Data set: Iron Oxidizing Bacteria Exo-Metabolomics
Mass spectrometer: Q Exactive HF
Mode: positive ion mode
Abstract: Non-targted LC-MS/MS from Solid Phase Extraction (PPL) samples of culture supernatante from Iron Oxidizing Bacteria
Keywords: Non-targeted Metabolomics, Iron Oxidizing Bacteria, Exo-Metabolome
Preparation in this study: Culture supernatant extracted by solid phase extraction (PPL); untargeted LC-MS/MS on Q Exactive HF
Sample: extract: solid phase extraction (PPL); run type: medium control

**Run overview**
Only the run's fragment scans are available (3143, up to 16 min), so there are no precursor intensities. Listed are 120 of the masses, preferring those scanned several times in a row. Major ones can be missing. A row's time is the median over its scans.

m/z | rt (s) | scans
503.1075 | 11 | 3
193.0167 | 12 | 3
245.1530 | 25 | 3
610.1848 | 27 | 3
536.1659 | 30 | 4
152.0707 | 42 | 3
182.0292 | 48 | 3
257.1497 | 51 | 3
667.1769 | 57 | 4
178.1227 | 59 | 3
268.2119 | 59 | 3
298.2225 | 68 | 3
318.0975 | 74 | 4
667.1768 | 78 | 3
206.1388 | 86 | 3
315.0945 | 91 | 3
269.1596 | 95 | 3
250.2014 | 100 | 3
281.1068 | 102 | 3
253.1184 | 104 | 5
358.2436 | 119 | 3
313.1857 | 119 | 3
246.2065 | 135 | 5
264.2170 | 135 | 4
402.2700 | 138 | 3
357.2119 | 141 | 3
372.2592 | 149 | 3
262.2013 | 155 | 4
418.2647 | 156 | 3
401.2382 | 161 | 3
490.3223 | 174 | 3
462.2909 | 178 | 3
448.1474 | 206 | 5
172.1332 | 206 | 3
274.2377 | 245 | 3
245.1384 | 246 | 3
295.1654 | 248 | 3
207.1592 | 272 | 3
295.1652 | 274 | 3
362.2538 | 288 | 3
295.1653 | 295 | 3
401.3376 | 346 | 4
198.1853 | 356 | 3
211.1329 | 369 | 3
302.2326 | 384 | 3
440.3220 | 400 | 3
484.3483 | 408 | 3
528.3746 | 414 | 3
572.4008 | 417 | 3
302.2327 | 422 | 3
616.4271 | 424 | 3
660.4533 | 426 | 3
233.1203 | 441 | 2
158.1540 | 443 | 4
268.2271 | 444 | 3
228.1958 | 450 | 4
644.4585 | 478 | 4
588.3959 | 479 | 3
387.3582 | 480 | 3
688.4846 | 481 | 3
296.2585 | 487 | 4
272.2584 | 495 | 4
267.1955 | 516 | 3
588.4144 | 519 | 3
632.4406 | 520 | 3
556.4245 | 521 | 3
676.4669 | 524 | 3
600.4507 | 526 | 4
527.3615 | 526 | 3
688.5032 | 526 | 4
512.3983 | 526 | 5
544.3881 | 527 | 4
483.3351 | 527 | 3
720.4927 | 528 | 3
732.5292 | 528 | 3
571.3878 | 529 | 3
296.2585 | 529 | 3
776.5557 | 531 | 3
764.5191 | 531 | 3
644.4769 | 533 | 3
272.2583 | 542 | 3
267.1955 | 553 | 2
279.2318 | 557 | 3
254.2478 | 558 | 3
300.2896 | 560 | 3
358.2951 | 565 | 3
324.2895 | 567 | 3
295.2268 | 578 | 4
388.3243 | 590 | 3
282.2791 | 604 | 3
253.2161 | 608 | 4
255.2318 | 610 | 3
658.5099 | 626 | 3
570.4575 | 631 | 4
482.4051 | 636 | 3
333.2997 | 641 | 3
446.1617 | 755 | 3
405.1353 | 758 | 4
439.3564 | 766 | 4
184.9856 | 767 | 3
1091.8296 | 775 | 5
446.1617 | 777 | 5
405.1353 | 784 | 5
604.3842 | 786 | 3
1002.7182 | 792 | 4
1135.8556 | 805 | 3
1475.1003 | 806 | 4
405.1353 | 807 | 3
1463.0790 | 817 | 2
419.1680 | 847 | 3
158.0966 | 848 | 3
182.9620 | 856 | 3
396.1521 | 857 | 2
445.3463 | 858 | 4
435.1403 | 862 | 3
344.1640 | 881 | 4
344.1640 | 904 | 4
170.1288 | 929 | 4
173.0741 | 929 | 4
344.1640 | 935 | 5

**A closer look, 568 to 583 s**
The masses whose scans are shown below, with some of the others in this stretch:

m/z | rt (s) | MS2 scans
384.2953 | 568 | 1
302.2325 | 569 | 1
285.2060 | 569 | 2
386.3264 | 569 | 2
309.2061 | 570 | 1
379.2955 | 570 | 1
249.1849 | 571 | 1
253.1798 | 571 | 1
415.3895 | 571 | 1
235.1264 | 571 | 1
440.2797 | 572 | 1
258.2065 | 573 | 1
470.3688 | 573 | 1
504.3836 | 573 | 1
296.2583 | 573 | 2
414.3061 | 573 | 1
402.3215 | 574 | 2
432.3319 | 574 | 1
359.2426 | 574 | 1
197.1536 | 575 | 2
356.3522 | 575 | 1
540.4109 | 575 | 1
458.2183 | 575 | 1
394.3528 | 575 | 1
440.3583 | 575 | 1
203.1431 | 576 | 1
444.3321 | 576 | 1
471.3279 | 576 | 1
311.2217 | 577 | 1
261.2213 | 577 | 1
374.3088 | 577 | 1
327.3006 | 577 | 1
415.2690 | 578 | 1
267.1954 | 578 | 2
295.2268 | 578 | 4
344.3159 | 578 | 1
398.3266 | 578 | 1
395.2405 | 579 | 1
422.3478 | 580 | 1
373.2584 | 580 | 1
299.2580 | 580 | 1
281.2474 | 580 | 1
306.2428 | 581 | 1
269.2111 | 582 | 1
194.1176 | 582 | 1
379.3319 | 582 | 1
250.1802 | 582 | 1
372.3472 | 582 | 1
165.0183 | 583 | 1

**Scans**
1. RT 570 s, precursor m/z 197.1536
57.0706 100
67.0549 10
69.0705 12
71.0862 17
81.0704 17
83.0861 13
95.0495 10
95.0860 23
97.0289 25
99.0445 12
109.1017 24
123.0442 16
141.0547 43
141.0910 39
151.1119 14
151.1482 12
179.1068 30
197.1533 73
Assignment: The ion is C12H21O2+. Estimated probability 1.00.
Assigned peaks:
- 57.0706 C4H9+ (C8H12O2 lost)
- 67.0549 C5H7+ (C7H14O2 lost)
- 69.0705 C5H9+ (C7H12O2 lost)
- 71.0862 C5H11+ (C7H10O2 lost)
- 81.0704 C6H9+ (C6H12O2 lost)
- 83.0861 C6H11+ (C6H10O2 lost)
- 95.0495 C6H7O+ (C6H14O lost)
- 95.0860 C7H11+ (C5H10O2 lost)
- 97.0289 C5H5O2+ (C7H16 lost)
- 99.0445 C5H7O2+ (C7H14 lost)
- 109.1017 C8H13+ (C4H8O2 lost)
- 141.0910 C8H13O2+ (C4H8 lost)
- 151.1119 C10H15O+ (C2H6O lost)
- 151.1482 C11H19+ (CH2O2 lost)
- 197.1533 C12H21O2+ precursor

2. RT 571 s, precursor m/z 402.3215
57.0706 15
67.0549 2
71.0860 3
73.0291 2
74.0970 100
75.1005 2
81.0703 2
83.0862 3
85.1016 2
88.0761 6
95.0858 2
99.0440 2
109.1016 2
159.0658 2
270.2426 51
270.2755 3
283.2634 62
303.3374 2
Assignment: The ion is C22H44NO5+. Estimated probability 0.92.
Assigned peaks:
- 57.0706 C4H9+
- 283.2634 C18H35O2+ (C4H9NO3 lost)

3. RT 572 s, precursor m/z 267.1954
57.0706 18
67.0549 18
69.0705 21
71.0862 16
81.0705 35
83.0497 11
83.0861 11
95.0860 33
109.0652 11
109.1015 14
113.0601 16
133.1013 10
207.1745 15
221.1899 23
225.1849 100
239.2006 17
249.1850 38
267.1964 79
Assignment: The ion is C16H27O3+. Estimated probability 0.99.
Assigned peaks:
- 57.0706 C4H9+
- 67.0549 C5H7+
- 69.0705 C5H9+ (C11H18O3 lost)
- 71.0862 C5H11+ (C11H16O3 lost)
- 81.0705 C6H9+ (C10H18O3 lost)
- 83.0497 C5H7O+ (C11H20O2 lost)
- 83.0861 C6H11+ (C10H16O3 lost)
- 95.0860 C7H11+ (C9H16O3 lost)
- 109.0652 C7H9O+ (C9H18O2 lost)
- 109.1015 C8H13+ (C8H14O3 lost)
- 113.0601 C6H9O2+ (C10H18O lost)
- 133.1013 C10H13+ (C6H14O3 lost)
- 207.1745 C14H23O+ (C2H4O2 lost)
- 221.1899 C15H25O+ (CH2O2 lost)
- 225.1849 C14H25O2+ (C2H2O lost)
- 239.2006 C15H27O2+ (CO lost)
- 249.1850 C16H25O2+ (H2O lost)
- 267.1964 C16H27O3+ precursor

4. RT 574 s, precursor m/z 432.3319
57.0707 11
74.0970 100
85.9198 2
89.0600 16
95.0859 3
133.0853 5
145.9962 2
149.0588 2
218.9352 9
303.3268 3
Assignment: Best ion formula, uncertain: C23H46NO6+. Estimated probability 0.83.
Assigned peaks:
- 57.0707 C4H9+
- 74.0970 C4H12N+

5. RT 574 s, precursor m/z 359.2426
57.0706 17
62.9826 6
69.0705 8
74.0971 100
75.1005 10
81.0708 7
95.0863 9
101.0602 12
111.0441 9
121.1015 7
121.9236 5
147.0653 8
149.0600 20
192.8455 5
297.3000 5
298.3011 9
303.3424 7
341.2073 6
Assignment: Fragments with one fitting formula: 121.1015 C9H13+, 111.0441 C6H7O2+, 101.0602 C5H9O2+, 74.0971 C4H12N+, 69.0705 C5H9+. No formula scored well. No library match.

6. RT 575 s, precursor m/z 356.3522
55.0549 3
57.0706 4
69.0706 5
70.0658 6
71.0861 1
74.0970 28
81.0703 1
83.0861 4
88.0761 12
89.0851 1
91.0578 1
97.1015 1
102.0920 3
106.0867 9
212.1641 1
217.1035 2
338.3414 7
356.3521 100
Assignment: [M+H]+ of C22H45NO2; a weak lead is n-oleyldiethanolamine, CCCCCCCCC=CCCCCCCCCN(CCO)CCO or something close to it. Estimated probability 0.68.
Assigned peaks:
- 55.0549 C4H7+
- 57.0706 C4H9+
- 69.0706 C5H9+
- 70.0658 C4H8N+
- 74.0970 C4H12N+
- 81.0703 C6H9+
- 83.0861 C6H11+
- 88.0761 C4H10NO+
- 97.1015 C7H13+
- 102.0920 C5H12NO+
- 106.0867 C4H12NO2+
- 356.3521 C22H46NO2+ precursor

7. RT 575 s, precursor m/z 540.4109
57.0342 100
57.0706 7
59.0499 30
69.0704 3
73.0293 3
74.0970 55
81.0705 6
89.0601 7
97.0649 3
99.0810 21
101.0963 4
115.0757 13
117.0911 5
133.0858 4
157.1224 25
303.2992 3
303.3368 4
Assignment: The ion is C27H58NO9+. Estimated probability 0.95. Likely class: Organooxygen compounds.
Assigned peaks:
- 57.0342 C3H5O+
- 57.0706 C4H9+
- 59.0499 C3H7O+
- 81.0705 C6H9+
- 89.0601 C4H9O2+
- 99.0810 C6H11O+
- 115.0757 C6H11O2+
- 117.0911 C6H13O2+
- 157.1224 C9H17O2+

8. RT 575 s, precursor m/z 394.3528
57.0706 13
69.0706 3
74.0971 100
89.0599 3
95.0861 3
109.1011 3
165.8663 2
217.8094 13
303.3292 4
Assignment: Best ion formula, uncertain: C21H48NO5+. Estimated probability 0.52.
Assigned peaks:
- 57.0706 C4H9+
- 74.0971 C4H12N+

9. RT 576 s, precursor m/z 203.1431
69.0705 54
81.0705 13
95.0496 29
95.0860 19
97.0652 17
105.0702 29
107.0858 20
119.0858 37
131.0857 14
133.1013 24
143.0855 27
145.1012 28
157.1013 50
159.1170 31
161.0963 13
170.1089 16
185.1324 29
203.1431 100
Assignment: The ion is C14H19O+. Estimated probability 1.00.
Assigned peaks:
- 69.0705 C5H9+ (C9H10O lost)
- 81.0705 C6H9+ (C8H10O lost)
- 95.0496 C6H7O+ (C8H12 lost)
- 95.0860 C7H11+ (C7H8O lost)
- 97.0652 C6H9O+ (C8H10 lost)
- 105.0702 C8H9+ (C6H10O lost)
- 107.0858 C8H11+ (C6H8O lost)
- 119.0858 C9H11+ (C5H8O lost)
- 131.0857 C10H11+ (C4H8O lost)
- 133.1013 C10H13+ (C4H6O lost)
- 143.0855 C11H11+ (C3H8O lost)
- 145.1012 C11H13+ (C3H6O lost)
- 157.1013 C12H13+ (C2H6O lost)
- 159.1170 C12H15+ (C2H4O lost)
- 161.0963 C11H13O+ (C3H6 lost)
- 170.1089 C13H14+•
- 185.1324 C14H17+ (H2O lost)
- 203.1431 C14H19O+ precursor

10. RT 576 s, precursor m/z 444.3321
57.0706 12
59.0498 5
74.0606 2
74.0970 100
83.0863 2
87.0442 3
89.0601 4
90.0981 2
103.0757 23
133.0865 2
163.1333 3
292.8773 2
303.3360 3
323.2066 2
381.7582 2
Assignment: Best ion formula, uncertain: C24H46NO6+. Estimated probability 0.85.
Assigned peaks:
- 57.0706 C4H9+
- 59.0498 C3H7O+
- 74.0970 C4H12N+
- 103.0757 C5H11O2+

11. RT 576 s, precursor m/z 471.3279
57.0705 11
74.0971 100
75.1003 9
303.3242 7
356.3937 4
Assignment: Fragments with one fitting formula: 74.0971 C4H12N+, 57.0705 C4H9+. No formula scored well. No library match.

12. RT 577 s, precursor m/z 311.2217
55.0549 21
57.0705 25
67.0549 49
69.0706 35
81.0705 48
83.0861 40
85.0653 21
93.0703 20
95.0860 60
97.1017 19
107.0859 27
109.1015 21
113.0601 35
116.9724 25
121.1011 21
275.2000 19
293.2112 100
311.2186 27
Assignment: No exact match. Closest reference: FA 18:2;O ([M+H]+ 297.2424), shifted by +13.9793 (+O -H2). Likely C18H30O4, observed as [M+H]+. The formula is firmer than the structure.
Assigned peaks:
- 55.0549 C4H7+
- 57.0705 C4H9+
- 67.0549 C5H7+
- 69.0706 C5H9+
- 81.0705 C6H9+
- 83.0861 C6H11+
- 85.0653 C5H9O+
- 93.0703 C7H9+
- 95.0860 C7H11+
- 97.1017 C7H13+
- 107.0859 C8H11+
- 109.1015 C8H13+
- 113.0601 C6H9O2+ (C12H22O2 lost)
- 121.1011 C9H13+ (C9H18O4 lost)
- 293.2112 C18H29O3+ (H2O lost)

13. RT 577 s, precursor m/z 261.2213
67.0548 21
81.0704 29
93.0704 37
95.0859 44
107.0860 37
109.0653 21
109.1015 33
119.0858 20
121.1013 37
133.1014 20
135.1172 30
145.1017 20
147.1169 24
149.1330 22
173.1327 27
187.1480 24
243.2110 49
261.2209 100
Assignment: A weak lead: FA 18:3, C18H30O2, [M+H-H2O]+. Estimated probability 0.53.
Assigned peaks:
- 67.0548 C5H7+ (C13H22O lost)
- 81.0704 C6H9+ (C12H20O lost)
- 93.0704 C7H9+ (C11H20O lost)
- 95.0859 C7H11+ (C11H18O lost)
- 107.0860 C8H11+ (C10H18O lost)
- 109.0653 C7H9O+ (C11H20 lost)
- 109.1015 C8H13+ (C10H16O lost)
- 119.0858 C9H11+ (C9H18O lost)
- 121.1013 C9H13+ (C9H16O lost)
- 133.1014 C10H13+ (C8H16O lost)
- 135.1172 C10H15+ (C8H14O lost)
- 145.1017 C11H13+ (C7H16O lost)
- 147.1169 C11H15+ (C7H14O lost)
- 149.1330 C11H17+ (C7H12O lost)
- 173.1327 C13H17+ (C5H12O lost)
- 187.1480 C14H19+ (C4H10O lost)
- 243.2110 C18H27+ (H2O lost)
- 261.2209 C18H29O+ precursor

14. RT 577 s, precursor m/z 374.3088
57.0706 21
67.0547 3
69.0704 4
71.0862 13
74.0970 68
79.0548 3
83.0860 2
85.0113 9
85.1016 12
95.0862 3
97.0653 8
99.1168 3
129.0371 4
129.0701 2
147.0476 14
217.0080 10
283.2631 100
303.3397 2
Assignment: Fragments with one fitting formula: 97.0653 C6H9O+, 85.1016 C6H13+, 74.0970 C4H12N+, 71.0862 C5H11+, 57.0706 C4H9+. No formula scored well. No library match.

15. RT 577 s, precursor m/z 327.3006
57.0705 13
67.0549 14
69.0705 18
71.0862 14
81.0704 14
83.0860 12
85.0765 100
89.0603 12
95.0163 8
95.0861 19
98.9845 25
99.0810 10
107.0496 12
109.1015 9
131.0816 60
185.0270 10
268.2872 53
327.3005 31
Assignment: Fragments with one fitting formula: 131.0816 C5H11N2O2+, 109.1015 C8H13+, 107.0496 C7H7O+, 99.0810 C6H11O+, 95.0861 C7H11+, 89.0603 C4H9O2+, 85.0765 C4H9N2+, 83.0860 C6H11+, 81.0704 C6H9+, 71.0862 C5H11+, 69.0705 C5H9+, 57.0705 C4H9+. No formula scored well. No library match.

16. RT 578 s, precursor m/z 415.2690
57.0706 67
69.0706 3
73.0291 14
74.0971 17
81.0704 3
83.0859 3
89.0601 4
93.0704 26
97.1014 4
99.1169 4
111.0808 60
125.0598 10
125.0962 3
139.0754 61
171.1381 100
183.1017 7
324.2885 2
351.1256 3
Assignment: Best ion formula, uncertain: C22H39O7+. Estimated probability 0.63.
Assigned peaks:
- 57.0706 C4H9+
- 73.0291 C3H5O2+
- 93.0704 C7H9+
- 111.0808 C7H11O+
- 125.0598 C7H9O2+
- 139.0754 C8H11O2+
- 171.1381 C10H19O2+
- 183.1017 C10H15O3+

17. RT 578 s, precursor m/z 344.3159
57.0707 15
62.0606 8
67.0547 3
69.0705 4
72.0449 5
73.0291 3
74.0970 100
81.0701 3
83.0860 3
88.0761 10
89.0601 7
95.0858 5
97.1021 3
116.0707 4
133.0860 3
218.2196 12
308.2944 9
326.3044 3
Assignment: C20H42NO3+; most likely C20H41NO3 as [M+H]+. No structure assigned. Estimated probability 0.72.
Assigned peaks:
- 57.0707 C4H9+
- 62.0606 C2H8NO+
- 69.0705 C5H9+
- 72.0449 C3H6NO+
- 74.0970 C4H12N+
- 88.0761 C4H10NO+
- 95.0858 C7H11+
- 116.0707 C5H10NO2+
Ranked candidates for C20H41NO3 [M+H]+:
- 12-hydroxy-N-(2-hydroxyethyl)octadecanamide, CCCCCCC(O)CCCCCCCCCCC(=O)NCCO (0.41)
- 10-hydroxy-N-(2-hydroxyethyl)octadecanamide, CCCCCCCCC(O)CCCCCCCCC(=O)NCCO (0.07)
- 2-aminoethyl 12-hydroxyoctadecanoate, CCCCCCC(O)CCCCCCCCCCC(=O)OCCN (0.04)
- 7-hydroxy-N-(2-hydroxyethyl)octadecanamide, CCCCCCCCCCCC(O)CCCCCC(=O)NCCO (0.03)
- not listed (0.45)

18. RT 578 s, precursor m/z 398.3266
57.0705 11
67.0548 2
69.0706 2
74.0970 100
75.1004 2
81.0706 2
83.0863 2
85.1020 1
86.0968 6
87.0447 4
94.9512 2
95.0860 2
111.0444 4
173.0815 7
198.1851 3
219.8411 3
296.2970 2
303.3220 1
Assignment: The ion is C23H44NO4+. Estimated probability 0.95.
Assigned peaks:
- 57.0705 C4H9+
- 74.0970 C4H12N+
- 86.0968 C5H12N+
- 173.0815 C8H13O4+

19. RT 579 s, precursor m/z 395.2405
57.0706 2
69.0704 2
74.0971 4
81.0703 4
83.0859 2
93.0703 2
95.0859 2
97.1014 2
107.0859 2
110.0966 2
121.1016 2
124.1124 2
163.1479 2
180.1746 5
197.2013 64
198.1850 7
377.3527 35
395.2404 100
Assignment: Best ion formula, uncertain: C20H36NaO6+. Another ion of the same compound would help confirm this.

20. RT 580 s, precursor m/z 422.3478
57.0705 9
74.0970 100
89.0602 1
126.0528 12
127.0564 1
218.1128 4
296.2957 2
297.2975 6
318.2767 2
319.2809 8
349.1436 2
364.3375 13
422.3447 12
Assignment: Fragments with one fitting formula: 74.0970 C4H12N+, 57.0705 C4H9+. Formula candidates: C22H48NO6+ 0.62. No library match.

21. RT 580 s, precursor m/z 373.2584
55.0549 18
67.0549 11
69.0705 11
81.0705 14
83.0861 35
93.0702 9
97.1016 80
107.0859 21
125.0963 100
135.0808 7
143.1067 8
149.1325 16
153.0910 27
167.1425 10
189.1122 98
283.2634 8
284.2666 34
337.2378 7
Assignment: Best ion formula, uncertain: C20H37O6+. Estimated probability 0.87.
Assigned peaks:
- 55.0549 C4H7+
- 67.0549 C5H7+
- 69.0705 C5H9+
- 81.0705 C6H9+
- 83.0861 C6H11+
- 93.0702 C7H9+
- 97.1016 C7H13+
- 107.0859 C8H11+
- 125.0963 C8H13O+
- 135.0808 C9H11O+
- 143.1067 C8H15O2+
- 149.1325 C11H17+
- 153.0910 C9H13O2+
- 189.1122 C9H17O4+ (C11H20O2 lost)
- 283.2634 C18H35O2+ (C2H2O4 lost)
- 337.2378 C20H33O4+ (2 H2O lost)

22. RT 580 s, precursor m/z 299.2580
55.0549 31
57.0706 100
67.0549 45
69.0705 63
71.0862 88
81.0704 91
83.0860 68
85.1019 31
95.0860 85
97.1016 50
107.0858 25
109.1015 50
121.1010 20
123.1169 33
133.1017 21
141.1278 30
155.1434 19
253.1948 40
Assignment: C18H35O3+; most likely C18H34O3 as [M+H]+. No structure assigned. Estimated probability 0.83. Likely class: Fatty Acyls.
Assigned peaks:
- 55.0549 C4H7+
- 57.0706 C4H9+
- 67.0549 C5H7+
- 69.0705 C5H9+
- 71.0862 C5H11+
- 81.0704 C6H9+
- 83.0860 C6H11+
- 85.1019 C6H13+
- 95.0860 C7H11+
- 97.1016 C7H13+
- 107.0858 C8H11+
- 109.1015 C8H13+ (C10H22O3 lost)
- 121.1010 C9H13+
- 123.1169 C9H15+ (C9H20O3 lost)
- 133.1017 C10H13+
- 141.1278 C9H17O+ (C9H18O2 lost)
- 155.1434 C10H19O+ (C8H16O2 lost)
Ranked candidates for C18H34O3 [M+H]+:
- 9-Oxooctadecanoic acid, CCCCCCCCCC(=O)CCCCCCCC(=O)O (0.46)
- 10-Oxooctadecanoic acid, CCCCCCCCC(=O)CCCCCCCCC(=O)O (0.05)
- FA 18:1+1O, CCCCCCCCC1OC1CCCCCCCC(=O)O (0.04)
- not listed (0.45)

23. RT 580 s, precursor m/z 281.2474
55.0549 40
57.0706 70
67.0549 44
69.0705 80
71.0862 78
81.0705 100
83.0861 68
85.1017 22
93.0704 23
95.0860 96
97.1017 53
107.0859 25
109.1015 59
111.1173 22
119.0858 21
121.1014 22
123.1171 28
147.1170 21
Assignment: Comes out with scan 22, and the two masses fit one molecule, C18H34O3, as [M+H]+ there and [M+H-H2O]+ here. The ion is then C18H33O2+.
Assigned peaks:
- 55.0549 C4H7+
- 57.0706 C4H9+
- 67.0549 C5H7+
- 69.0705 C5H9+
- 71.0862 C5H11+
- 81.0705 C6H9+
- 83.0861 C6H11+ (C12H22O2 lost)
- 85.1017 C6H13+ (C12H20O2 lost)
- 93.0704 C7H9+ (C11H24O2 lost)
- 95.0860 C7H11+ (C11H22O2 lost)
- 97.1017 C7H13+ (C11H20O2 lost)
- 107.0859 C8H11+ (C10H22O2 lost)
- 109.1015 C8H13+ (C10H20O2 lost)
- 111.1173 C8H15+ (C10H18O2 lost)
- 119.0858 C9H11+
- 121.1014 C9H13+ (C9H20O2 lost)
- 123.1171 C9H15+ (C9H18O2 lost)
- 147.1170 C11H15+

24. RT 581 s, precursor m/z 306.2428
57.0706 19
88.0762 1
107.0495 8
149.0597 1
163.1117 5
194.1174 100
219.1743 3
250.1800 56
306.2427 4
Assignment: The ion is C19H32NO2+. Estimated probability 1.00. Likely class: Benzene and substituted derivatives.
Assigned peaks:
- 57.0706 C4H9+
- 107.0495 C7H7O+ (C12H25NO lost)
- 163.1117 C11H15O+ (C8H17NO lost)
- 194.1174 C11H16NO2+ (C8H16 lost)
- 306.2427 C19H32NO2+ precursor

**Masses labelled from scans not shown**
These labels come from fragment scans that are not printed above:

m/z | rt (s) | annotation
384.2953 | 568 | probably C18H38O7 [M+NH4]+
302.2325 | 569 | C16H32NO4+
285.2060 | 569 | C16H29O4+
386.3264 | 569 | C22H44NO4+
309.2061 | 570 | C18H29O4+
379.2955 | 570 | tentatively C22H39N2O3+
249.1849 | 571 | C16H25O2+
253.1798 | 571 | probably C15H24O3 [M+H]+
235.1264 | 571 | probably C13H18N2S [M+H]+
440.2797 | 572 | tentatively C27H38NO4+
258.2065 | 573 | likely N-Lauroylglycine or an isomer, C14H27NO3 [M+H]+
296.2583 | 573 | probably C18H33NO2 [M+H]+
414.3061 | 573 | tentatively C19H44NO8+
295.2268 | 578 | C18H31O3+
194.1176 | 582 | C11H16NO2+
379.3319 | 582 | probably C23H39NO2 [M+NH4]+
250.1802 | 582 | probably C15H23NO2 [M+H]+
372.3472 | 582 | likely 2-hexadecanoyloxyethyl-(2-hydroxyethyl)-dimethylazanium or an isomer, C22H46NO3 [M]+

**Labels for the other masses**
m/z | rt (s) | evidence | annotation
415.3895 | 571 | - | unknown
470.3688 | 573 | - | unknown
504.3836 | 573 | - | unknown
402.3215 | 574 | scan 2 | C22H44NO5+
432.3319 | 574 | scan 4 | tentatively C23H46NO6+
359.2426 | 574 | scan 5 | unknown
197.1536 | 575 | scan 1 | C12H21O2+
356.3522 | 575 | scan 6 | tentatively n-oleyldiethanolamine or an isomer, C22H45NO2 [M+H]+, usually a lab contaminant
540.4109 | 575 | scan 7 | C27H58NO9+
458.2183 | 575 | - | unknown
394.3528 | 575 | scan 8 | tentatively C21H48NO5+
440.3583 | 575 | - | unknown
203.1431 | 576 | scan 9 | C14H19O+
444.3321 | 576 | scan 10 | tentatively C24H46NO6+
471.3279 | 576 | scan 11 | unknown
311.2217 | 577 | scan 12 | probably C18H30O4 [M+H]+
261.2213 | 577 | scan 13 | tentatively FA 18:3, C18H30O2 [M+H-H2O]+
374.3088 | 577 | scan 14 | unknown
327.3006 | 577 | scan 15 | unknown
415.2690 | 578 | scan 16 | tentatively C22H39O7+
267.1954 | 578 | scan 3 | C16H27O3+
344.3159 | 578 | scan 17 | probably C20H41NO3 [M+H]+
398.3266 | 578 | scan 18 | C23H44NO4+
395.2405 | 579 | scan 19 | tentatively C20H36NaO6+
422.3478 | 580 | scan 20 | unknown
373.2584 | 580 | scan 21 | tentatively C20H37O6+
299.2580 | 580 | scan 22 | probably C18H34O3 [M+H]+
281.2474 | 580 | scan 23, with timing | probably [M+H-H2O]+ of the molecule that gives 299.2580 (C18H34O3)
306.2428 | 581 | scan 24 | C19H32NO2+
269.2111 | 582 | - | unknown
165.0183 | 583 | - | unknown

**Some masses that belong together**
- At 580 s, 2 masses probably come from one molecule, C18H34O3: 299.2580 [M+H]+ and 281.2474 [M+H-H2O]+.